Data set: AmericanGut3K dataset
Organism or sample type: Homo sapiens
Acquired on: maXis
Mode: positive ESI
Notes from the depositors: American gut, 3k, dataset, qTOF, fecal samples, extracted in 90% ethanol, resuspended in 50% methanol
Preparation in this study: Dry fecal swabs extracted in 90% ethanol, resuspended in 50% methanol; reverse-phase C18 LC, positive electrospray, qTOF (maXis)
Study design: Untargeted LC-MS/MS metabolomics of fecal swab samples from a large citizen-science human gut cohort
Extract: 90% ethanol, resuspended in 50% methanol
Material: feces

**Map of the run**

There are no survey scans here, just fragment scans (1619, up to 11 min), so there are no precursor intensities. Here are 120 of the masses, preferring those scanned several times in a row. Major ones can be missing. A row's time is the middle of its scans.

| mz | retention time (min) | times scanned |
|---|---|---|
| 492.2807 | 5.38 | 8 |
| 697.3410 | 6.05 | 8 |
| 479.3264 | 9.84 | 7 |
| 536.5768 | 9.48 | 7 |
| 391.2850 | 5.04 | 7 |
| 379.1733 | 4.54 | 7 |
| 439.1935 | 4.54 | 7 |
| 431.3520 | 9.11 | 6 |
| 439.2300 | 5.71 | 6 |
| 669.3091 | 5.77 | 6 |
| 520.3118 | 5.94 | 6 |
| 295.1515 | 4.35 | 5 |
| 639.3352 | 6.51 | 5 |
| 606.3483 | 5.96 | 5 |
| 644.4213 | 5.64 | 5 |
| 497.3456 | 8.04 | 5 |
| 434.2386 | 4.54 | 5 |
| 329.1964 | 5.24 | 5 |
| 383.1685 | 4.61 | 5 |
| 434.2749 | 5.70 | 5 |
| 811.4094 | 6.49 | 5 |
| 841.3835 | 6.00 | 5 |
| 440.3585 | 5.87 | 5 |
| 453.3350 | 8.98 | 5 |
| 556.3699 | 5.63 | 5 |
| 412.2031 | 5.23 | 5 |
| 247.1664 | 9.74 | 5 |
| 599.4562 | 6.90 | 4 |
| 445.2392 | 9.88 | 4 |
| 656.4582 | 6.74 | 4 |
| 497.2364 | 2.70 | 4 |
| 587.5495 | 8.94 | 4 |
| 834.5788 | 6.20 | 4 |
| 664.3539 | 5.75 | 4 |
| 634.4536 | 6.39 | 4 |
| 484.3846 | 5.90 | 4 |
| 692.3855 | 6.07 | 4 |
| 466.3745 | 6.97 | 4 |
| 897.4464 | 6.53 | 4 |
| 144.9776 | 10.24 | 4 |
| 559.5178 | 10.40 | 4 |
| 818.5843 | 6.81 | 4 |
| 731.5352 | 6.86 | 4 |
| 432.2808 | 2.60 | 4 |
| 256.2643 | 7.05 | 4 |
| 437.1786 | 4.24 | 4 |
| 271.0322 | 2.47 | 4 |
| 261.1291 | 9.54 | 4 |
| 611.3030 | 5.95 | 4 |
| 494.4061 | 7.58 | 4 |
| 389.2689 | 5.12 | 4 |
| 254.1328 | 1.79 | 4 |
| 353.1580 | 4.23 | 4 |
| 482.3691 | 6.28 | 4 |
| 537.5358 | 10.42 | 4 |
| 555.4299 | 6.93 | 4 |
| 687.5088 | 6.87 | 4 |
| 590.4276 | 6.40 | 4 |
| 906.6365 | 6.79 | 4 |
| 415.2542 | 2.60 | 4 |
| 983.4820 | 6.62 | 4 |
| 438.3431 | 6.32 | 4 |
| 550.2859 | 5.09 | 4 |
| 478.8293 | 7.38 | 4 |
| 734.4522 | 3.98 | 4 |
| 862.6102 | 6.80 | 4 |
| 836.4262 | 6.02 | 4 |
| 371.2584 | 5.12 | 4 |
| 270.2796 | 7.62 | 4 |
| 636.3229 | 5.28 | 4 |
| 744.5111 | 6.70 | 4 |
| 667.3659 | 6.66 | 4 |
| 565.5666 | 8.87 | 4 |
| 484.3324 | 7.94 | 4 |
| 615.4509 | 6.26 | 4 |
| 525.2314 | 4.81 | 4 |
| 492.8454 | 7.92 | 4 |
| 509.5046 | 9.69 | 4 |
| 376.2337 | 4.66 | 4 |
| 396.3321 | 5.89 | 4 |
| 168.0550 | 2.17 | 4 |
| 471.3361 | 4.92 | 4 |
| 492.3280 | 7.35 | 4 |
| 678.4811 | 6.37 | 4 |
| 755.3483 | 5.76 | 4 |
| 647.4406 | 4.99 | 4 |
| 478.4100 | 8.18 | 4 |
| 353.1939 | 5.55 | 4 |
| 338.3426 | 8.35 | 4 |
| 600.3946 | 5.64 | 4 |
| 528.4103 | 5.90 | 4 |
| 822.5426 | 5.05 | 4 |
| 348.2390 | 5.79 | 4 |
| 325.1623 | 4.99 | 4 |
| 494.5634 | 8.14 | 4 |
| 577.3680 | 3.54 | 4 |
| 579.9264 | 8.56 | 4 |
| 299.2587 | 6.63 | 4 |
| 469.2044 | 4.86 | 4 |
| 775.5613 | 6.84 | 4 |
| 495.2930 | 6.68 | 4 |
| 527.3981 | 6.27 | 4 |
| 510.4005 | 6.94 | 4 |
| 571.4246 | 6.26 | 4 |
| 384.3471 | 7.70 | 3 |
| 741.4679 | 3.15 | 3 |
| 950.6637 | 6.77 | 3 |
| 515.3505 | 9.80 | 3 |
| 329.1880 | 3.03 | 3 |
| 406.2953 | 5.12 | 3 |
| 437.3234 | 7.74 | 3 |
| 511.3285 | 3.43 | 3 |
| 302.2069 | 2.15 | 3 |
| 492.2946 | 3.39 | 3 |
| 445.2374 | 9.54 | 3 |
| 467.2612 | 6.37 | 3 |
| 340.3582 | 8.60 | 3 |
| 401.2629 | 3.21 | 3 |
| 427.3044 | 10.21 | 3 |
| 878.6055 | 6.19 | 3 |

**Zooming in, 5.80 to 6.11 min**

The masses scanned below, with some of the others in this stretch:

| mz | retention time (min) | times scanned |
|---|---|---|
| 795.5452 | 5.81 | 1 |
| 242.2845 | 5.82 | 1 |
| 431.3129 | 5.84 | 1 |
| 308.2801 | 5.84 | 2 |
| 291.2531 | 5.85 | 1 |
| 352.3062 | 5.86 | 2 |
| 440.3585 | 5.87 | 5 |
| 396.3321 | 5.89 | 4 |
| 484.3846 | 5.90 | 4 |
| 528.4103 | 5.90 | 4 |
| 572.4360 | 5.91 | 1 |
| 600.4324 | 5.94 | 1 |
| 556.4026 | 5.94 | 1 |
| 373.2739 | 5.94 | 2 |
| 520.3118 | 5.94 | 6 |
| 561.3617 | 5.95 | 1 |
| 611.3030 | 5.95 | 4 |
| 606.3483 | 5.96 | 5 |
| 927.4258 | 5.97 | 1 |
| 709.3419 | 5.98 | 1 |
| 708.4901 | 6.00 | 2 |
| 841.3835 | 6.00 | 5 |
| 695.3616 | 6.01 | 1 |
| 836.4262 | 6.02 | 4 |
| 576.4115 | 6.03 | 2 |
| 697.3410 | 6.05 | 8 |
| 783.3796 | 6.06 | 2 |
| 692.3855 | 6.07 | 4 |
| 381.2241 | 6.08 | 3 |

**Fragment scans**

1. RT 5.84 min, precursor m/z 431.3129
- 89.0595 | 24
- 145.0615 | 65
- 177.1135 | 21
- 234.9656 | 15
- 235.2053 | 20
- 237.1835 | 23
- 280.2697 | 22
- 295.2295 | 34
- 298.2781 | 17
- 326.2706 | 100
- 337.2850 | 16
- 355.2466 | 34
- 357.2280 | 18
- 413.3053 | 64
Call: Best ion formula, uncertain: C27H43O4+. A better scan would help confirm this. Some main peaks are unassigned, so the spectrum may be mixed.

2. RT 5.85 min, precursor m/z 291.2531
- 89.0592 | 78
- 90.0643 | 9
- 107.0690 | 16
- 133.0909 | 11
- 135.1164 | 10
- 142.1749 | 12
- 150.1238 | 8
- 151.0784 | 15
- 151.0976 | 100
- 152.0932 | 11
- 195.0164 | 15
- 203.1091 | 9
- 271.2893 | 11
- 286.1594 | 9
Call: C16H35O4+; most likely C16H34O4 as [M+H]+. No structure assigned.

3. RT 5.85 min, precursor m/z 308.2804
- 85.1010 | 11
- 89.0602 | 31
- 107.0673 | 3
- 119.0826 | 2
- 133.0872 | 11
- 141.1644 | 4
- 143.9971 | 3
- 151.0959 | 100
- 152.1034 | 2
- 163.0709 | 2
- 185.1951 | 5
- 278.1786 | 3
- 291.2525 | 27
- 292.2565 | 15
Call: Appears at about the same time as scan 2, and the two masses fit one molecule, C16H34O4, as [M+H]+ there and [M+NH4]+ here. So this ion is probably C16H38NO4+.
Annotated peaks: 85.1010 C6H13+ | 151.0959 C6H15O4+ | 291.2525 C16H35O4+ (NH3 lost)

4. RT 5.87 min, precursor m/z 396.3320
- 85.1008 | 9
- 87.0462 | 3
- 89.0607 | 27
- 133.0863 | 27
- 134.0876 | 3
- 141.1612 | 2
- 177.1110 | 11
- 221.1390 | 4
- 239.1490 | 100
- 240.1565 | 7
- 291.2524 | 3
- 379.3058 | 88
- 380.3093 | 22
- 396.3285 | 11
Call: [M+NH4]+ of C20H42O6; a weak lead is 2-[2-[2-[2-(2-decoxyethoxy)ethoxy]ethoxy]ethoxy]ethanol, CCCCCCCCCCOCCOCCOCCOCCOCCO or something close to it.
Annotated peaks: 85.1008 C6H13+ | 177.1110 C8H17O4+ | 239.1490 C10H23O6+ | 379.3058 C20H43O6+ (NH3 lost) | 396.3285 precursor

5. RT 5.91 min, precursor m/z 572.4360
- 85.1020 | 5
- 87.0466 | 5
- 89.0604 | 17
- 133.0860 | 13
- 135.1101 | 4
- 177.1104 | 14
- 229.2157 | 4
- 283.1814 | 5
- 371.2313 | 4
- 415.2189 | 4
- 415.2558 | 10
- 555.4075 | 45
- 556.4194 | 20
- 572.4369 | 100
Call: C28H62NO10+; most likely C28H58O10 as [M+NH4]+. No structure assigned. A better scan would help confirm this.
Ranked candidates for C28H58O10 [M+NH4]+: CCCCCCCCCCOCCOCCOCCOCCOCCOCCOCCOCCOCCO: 0.39 | CC(C)CCCCCCCOCCOCCOCCOCCOCCOCCOCCOCCOCCO: 0.03 | not listed: 0.58
Annotated peaks: 85.1020 C6H13+ | 89.0604 C4H9O2+ | 229.2157 C14H29O2+ | 555.4075 C28H59O10+ (NH3 lost) | 572.4369 precursor

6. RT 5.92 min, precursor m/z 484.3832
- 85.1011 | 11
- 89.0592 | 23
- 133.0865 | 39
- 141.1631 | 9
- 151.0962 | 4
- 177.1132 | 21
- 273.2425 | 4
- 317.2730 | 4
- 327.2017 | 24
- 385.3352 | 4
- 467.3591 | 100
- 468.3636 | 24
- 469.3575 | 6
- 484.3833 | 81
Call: [M+NH4]+ of C24H50O8; a weak lead is CCCCCCCCCCOCCOCCOCCOCCOCCOCCOCCO or something close to it.
Annotated peaks: 85.1011 C6H13+ | 89.0592 C4H9O2+ | 141.1631 C10H21+ | 151.0962 C6H15O4+ | 327.2017 C14H31O8+ | 467.3591 C24H51O8+ (NH3 lost) | 484.3833 precursor

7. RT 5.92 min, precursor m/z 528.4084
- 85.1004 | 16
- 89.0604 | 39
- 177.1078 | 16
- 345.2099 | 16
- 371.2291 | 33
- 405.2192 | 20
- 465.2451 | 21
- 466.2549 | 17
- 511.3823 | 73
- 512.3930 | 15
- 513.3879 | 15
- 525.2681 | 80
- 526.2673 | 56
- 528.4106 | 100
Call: C26H58NO9+; most likely C26H54O9 as [M+NH4]+. No structure assigned.

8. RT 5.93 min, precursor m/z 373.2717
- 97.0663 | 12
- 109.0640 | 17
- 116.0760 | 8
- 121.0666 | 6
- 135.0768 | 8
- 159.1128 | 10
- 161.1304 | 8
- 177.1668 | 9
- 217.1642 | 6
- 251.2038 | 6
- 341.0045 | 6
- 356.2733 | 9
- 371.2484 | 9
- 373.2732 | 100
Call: Ion formula C24H37O3+; adduct and structure open. A better scan would help confirm this.

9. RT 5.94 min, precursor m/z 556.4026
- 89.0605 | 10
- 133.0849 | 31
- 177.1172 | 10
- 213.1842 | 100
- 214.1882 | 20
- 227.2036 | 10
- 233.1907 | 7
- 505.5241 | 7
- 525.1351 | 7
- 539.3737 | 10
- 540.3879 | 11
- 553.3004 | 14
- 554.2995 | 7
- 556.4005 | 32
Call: C27H58NO10+; most likely C27H54O10 as [M+NH4]+. No structure assigned. A better scan would help confirm this.
Ranked candidates for C27H54O10 [M+NH4]+: CCCCCCCCCCC(=O)OCCOCCOCCOCCOCCOCCOCCOCCO (in silico): 0.15 | not listed: 0.85
Annotated peaks: 89.0605 C4H9O2+ | 213.1842 C13H25O2+ | 233.1907 C16H25O+ | 556.4005 precursor

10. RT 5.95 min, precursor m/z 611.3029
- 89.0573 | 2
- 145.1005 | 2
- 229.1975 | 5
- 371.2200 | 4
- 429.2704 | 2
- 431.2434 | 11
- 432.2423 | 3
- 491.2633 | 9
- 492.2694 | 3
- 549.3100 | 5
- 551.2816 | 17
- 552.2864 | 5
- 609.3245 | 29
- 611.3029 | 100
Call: Best ion formula, uncertain: C29H48NaO12+. A better scan would help confirm this.

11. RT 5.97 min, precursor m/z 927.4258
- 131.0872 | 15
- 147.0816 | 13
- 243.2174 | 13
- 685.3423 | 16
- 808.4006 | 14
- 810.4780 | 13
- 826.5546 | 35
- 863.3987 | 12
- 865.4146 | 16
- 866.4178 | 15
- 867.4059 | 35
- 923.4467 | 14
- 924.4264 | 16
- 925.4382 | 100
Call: Losses from the precursor: C2H4O2 to 867.4059. No confident formula. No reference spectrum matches.

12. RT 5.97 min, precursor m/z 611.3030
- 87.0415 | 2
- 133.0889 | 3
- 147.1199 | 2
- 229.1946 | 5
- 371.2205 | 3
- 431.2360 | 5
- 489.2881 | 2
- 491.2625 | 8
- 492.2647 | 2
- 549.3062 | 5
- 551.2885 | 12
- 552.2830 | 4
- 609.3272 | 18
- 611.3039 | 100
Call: Best ion formula, uncertain: C29H48NaO12+. A better scan would help confirm this.

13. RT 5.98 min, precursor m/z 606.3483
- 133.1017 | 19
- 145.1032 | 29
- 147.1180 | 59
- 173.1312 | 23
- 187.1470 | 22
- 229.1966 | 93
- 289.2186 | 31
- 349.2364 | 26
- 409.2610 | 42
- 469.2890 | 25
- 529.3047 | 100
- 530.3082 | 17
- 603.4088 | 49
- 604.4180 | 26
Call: Ion formula C29H52NO12+; adduct and structure open. A better scan would help confirm this.

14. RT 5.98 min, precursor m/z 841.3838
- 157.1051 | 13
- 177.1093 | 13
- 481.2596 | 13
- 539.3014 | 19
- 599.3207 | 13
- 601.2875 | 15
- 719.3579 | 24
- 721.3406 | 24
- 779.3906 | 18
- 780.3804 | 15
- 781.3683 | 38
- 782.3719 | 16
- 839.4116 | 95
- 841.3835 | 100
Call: Best ion formula, uncertain: C41H54N8NaO10+. A better scan would help confirm this.
Annotated peaks: 157.1051 C4H14N4NaO+ | 781.3683 C41H49N8O8+ | 841.3835 precursor

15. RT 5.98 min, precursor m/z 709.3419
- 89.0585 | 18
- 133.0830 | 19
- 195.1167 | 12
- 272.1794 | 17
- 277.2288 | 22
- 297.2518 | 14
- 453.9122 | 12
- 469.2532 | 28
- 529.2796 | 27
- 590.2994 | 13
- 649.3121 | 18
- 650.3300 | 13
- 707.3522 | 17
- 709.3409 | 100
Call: Best ion formula, uncertain: C34H54NaO14+. A better scan would help confirm this.

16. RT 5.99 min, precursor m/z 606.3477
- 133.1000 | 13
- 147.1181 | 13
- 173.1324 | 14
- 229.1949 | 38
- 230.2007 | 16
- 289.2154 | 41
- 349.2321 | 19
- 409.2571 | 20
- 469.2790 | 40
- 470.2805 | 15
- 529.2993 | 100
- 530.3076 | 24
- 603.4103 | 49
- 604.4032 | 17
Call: Best ion formula, uncertain: C29H52NO12+. A better scan would help confirm this.
Annotated peaks: 173.1324 C13H17+ | 229.1949 C17H25+ | 289.2154 C19H29O2+ | 409.2571 C23H37O6+ | 469.2790 C25H41O8+ | 529.2993 C27H45O10+ (C2H7NO2 lost) | 530.3076 C27H46O10+•

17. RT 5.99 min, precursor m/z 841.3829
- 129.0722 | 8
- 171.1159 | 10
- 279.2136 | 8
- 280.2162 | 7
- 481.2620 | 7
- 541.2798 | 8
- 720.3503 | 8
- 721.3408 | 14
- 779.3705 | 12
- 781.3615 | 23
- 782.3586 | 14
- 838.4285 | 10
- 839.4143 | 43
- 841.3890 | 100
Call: Best ion formula, uncertain: C41H54N8NaO10+. A better scan would help confirm this.
Annotated peaks: 171.1159 C13H15+ | 781.3615 C39H50N8NaO8+ (C2H4O2 lost) | 782.3586 C40H51N6NaO9+• | 841.3890 precursor

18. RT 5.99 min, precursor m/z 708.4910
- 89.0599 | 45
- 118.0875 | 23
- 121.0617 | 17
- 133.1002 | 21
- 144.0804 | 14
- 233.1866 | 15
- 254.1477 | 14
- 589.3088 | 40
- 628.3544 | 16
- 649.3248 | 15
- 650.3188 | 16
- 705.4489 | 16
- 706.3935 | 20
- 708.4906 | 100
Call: Small ions: 144.0804 C10H10N+, 89.0599 C4H9O2+. No confident formula. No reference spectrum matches.

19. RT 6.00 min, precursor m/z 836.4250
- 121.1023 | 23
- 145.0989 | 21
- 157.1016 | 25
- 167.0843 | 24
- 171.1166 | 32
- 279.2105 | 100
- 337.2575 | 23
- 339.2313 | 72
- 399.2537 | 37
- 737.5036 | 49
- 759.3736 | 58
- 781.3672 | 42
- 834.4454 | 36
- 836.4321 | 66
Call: Small ions: 171.1166 C13H15+, 157.1016 C12H13+. No confident formula. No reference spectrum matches.

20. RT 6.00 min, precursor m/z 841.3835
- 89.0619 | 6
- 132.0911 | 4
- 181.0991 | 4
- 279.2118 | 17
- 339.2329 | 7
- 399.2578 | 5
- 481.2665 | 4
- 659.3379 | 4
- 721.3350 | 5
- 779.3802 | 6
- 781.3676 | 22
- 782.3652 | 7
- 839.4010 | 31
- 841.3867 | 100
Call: Best ion formula, uncertain: C41H54N8NaO10+. A better scan would help confirm this.

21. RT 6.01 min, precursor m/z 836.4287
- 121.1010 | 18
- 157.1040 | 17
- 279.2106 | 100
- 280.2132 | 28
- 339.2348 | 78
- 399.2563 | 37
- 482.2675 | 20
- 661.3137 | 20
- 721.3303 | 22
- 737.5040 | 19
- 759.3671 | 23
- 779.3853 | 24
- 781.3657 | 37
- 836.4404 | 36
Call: Best ion formula, uncertain: C39H66NO18+. This ion alone may not settle the call.
Annotated peaks: 121.1010 C9H13+ | 279.2106 C21H27+ | 339.2348 C16H35O7+ | 399.2563 C18H39O9+ | 759.3671 C36H57NO16+•

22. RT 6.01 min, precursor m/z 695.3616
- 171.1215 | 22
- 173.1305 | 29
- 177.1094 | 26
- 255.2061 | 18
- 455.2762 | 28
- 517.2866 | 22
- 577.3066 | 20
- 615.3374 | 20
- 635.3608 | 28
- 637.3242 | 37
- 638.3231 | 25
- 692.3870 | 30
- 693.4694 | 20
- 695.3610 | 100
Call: Best ion formula, uncertain: C36H55O13+. A better scan would help confirm this.

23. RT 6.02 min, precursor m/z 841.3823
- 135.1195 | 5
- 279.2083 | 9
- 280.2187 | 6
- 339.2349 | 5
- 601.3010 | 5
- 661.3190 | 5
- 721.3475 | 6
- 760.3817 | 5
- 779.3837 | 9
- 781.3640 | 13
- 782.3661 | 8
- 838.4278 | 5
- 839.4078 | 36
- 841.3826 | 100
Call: Best ion formula, uncertain: C41H54N8NaO10+. A better scan would help confirm this.
Annotated peaks: 280.2187 C21H28+• | 779.3837 C40H52N8NaO7+ (CH2O3 lost) | 782.3661 C39H51N8NaO8+• | 841.3826 precursor

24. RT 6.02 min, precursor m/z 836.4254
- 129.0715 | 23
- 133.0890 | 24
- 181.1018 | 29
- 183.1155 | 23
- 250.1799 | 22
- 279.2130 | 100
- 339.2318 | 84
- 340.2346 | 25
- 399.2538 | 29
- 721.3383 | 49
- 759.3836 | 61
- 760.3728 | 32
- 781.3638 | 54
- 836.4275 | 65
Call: Best ion formula, uncertain: C39H66NO18+. This ion alone may not settle the call.
Annotated peaks: 181.1018 C14H13+ | 183.1155 C14H15+ | 250.1799 C15H24NO2+ | 339.2318 C23H31O2+ | 399.2538 C25H35O4+ | 721.3383 C37H53O14+ | 759.3836 C33H61NO18+• | 760.3728 C36H58NO16+ (C3H8O2 lost) | 836.4275 precursor

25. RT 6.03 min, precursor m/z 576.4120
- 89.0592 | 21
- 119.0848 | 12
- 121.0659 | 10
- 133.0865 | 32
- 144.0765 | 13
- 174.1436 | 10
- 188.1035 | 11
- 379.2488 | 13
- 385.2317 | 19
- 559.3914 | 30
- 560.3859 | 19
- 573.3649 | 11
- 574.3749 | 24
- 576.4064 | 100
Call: Small ions: 119.0848 C9H11+, 89.0592 C4H9O2+. No confident formula. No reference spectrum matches.

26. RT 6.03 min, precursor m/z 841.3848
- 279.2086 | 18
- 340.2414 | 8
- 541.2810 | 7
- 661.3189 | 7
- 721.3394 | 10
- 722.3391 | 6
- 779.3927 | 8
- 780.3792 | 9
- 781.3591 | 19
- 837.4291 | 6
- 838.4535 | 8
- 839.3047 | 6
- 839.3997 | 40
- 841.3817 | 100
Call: Best ion formula, uncertain: C41H54N8NaO10+. A better scan would help confirm this.
Annotated peaks: 781.3591 C39H50N8NaO8+ (C2H4O2 lost) | 841.3817 precursor

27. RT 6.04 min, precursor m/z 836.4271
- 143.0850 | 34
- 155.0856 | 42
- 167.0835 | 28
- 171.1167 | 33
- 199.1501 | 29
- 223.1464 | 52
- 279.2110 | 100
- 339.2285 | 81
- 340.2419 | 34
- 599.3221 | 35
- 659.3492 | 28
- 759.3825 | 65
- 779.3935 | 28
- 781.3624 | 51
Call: Best ion formula, uncertain: C39H66NO18+. This ion alone may not settle the call.
Annotated peaks: 143.0850 C11H11+ | 155.0856 C12H11+ | 171.1167 C13H15+ | 223.1464 C17H19+ | 279.2110 C21H27+ | 599.3221 C27H51O14+ | 659.3492 C29H55O16+ | 759.3825 C37H59O16+ (C2H7NO2 lost) | 779.3935 C36H61NO17+•

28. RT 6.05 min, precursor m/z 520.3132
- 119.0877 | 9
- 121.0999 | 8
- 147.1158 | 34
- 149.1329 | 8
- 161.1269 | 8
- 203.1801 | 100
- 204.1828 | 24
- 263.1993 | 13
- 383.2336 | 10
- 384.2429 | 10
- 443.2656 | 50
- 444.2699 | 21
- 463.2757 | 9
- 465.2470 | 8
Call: Best ion formula, uncertain: C25H46NO10+.
Annotated peaks: 121.0999 C9H13+ | 147.1158 C11H15+ | 149.1329 C11H17+ | 203.1801 C15H23+ | 263.1993 C17H27O2+ | 443.2656 C23H39O8+ (C2H7NO2 lost)

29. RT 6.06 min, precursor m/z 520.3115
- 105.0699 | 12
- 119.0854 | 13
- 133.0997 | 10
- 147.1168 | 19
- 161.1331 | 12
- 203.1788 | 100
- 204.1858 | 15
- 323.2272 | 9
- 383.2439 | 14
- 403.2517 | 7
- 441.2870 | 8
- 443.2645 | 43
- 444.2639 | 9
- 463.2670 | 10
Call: Best ion formula, uncertain: C25H46NO10+.
Annotated peaks: 105.0699 C8H9+ | 119.0854 C9H11+ | 147.1168 C11H15+ | 161.1331 C12H17+ | 203.1788 C15H23+ | 204.1858 C15H24+• | 383.2439 C21H35O6+ | 443.2645 C23H39O8+ (C2H7NO2 lost)

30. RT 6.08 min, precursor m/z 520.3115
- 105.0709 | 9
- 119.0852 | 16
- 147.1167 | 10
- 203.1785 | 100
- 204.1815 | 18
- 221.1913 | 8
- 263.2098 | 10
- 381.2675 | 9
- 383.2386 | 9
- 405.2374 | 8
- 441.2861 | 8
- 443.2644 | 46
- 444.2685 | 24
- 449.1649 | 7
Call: Best ion formula, uncertain: C25H46NO10+.
Annotated peaks: 119.0852 C9H11+ | 147.1167 C11H15+ | 203.1785 C15H23+ | 441.2861 C24H41O7+ (CH5NO3 lost) | 443.2644 C23H39O8+ (C2H7NO2 lost) | 444.2685 C23H40O8+•

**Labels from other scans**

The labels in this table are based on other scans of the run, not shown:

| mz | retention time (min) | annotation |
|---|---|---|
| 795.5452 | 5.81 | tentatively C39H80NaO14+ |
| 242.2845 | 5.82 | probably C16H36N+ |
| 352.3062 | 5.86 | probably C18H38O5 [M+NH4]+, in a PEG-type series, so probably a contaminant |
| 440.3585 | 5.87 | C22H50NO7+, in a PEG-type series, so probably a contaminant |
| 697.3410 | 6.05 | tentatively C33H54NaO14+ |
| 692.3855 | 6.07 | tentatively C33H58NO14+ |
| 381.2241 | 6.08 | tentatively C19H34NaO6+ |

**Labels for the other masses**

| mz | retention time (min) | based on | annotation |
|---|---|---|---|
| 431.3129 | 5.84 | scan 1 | tentatively C27H43O4+ (the spectrum may be mixed) |
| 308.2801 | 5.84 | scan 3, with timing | probably [M+NH4]+ of the molecule that gives 291.2531 (C16H34O4) |
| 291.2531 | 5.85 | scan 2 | probably C16H34O4 [M+H]+ |
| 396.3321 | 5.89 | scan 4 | tentatively 2-[2-[2-[2-(2-decoxyethoxy)ethoxy]ethoxy]ethoxy]ethanol or an isomer, C20H42O6 [M+NH4]+, usually a lab contaminant |
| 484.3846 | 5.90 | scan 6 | tentatively CCCCCCCCCCOCCOCCOCCOCCOCCOCCOCCO or an isomer, C24H50O8 [M+NH4]+, usually a lab contaminant |
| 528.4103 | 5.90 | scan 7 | probably C26H54O9 [M+NH4]+, in a PEG-type series, so probably a contaminant |
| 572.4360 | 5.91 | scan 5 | probably C28H58O10 [M+NH4]+, in a PEG-type series, so probably a contaminant |
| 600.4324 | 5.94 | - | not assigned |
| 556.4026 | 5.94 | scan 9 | probably C27H54O10 [M+NH4]+ |
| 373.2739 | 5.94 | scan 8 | probably C24H37O3+ |
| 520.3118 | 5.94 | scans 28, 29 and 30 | tentatively C25H46NO10+ |
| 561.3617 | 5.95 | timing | probably [M+Na]+ of the molecule that gives 556.4026 (C27H54O10) |
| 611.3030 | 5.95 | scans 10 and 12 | tentatively C29H48NaO12+ |
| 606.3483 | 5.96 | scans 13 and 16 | probably C29H52NO12+ |
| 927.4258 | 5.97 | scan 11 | not assigned |
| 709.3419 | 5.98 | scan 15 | tentatively C34H54NaO14+ |
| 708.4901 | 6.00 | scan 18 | not assigned |
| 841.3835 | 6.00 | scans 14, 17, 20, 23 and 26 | tentatively C41H54N8NaO10+ |
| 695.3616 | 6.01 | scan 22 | tentatively C36H55O13+ |
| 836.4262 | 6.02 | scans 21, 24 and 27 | tentatively C39H66NO18+ |
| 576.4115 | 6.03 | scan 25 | not assigned |
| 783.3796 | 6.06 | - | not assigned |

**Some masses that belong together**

- At 5.85 min, 2 masses probably come from one molecule, C16H34O4: 291.2531 [M+H]+ and 308.2801 [M+NH4]+.
- At 5.94 min, 2 masses probably come from one molecule, C27H54O10: 556.4026 [M+NH4]+ and 561.3617 [M+Na]+.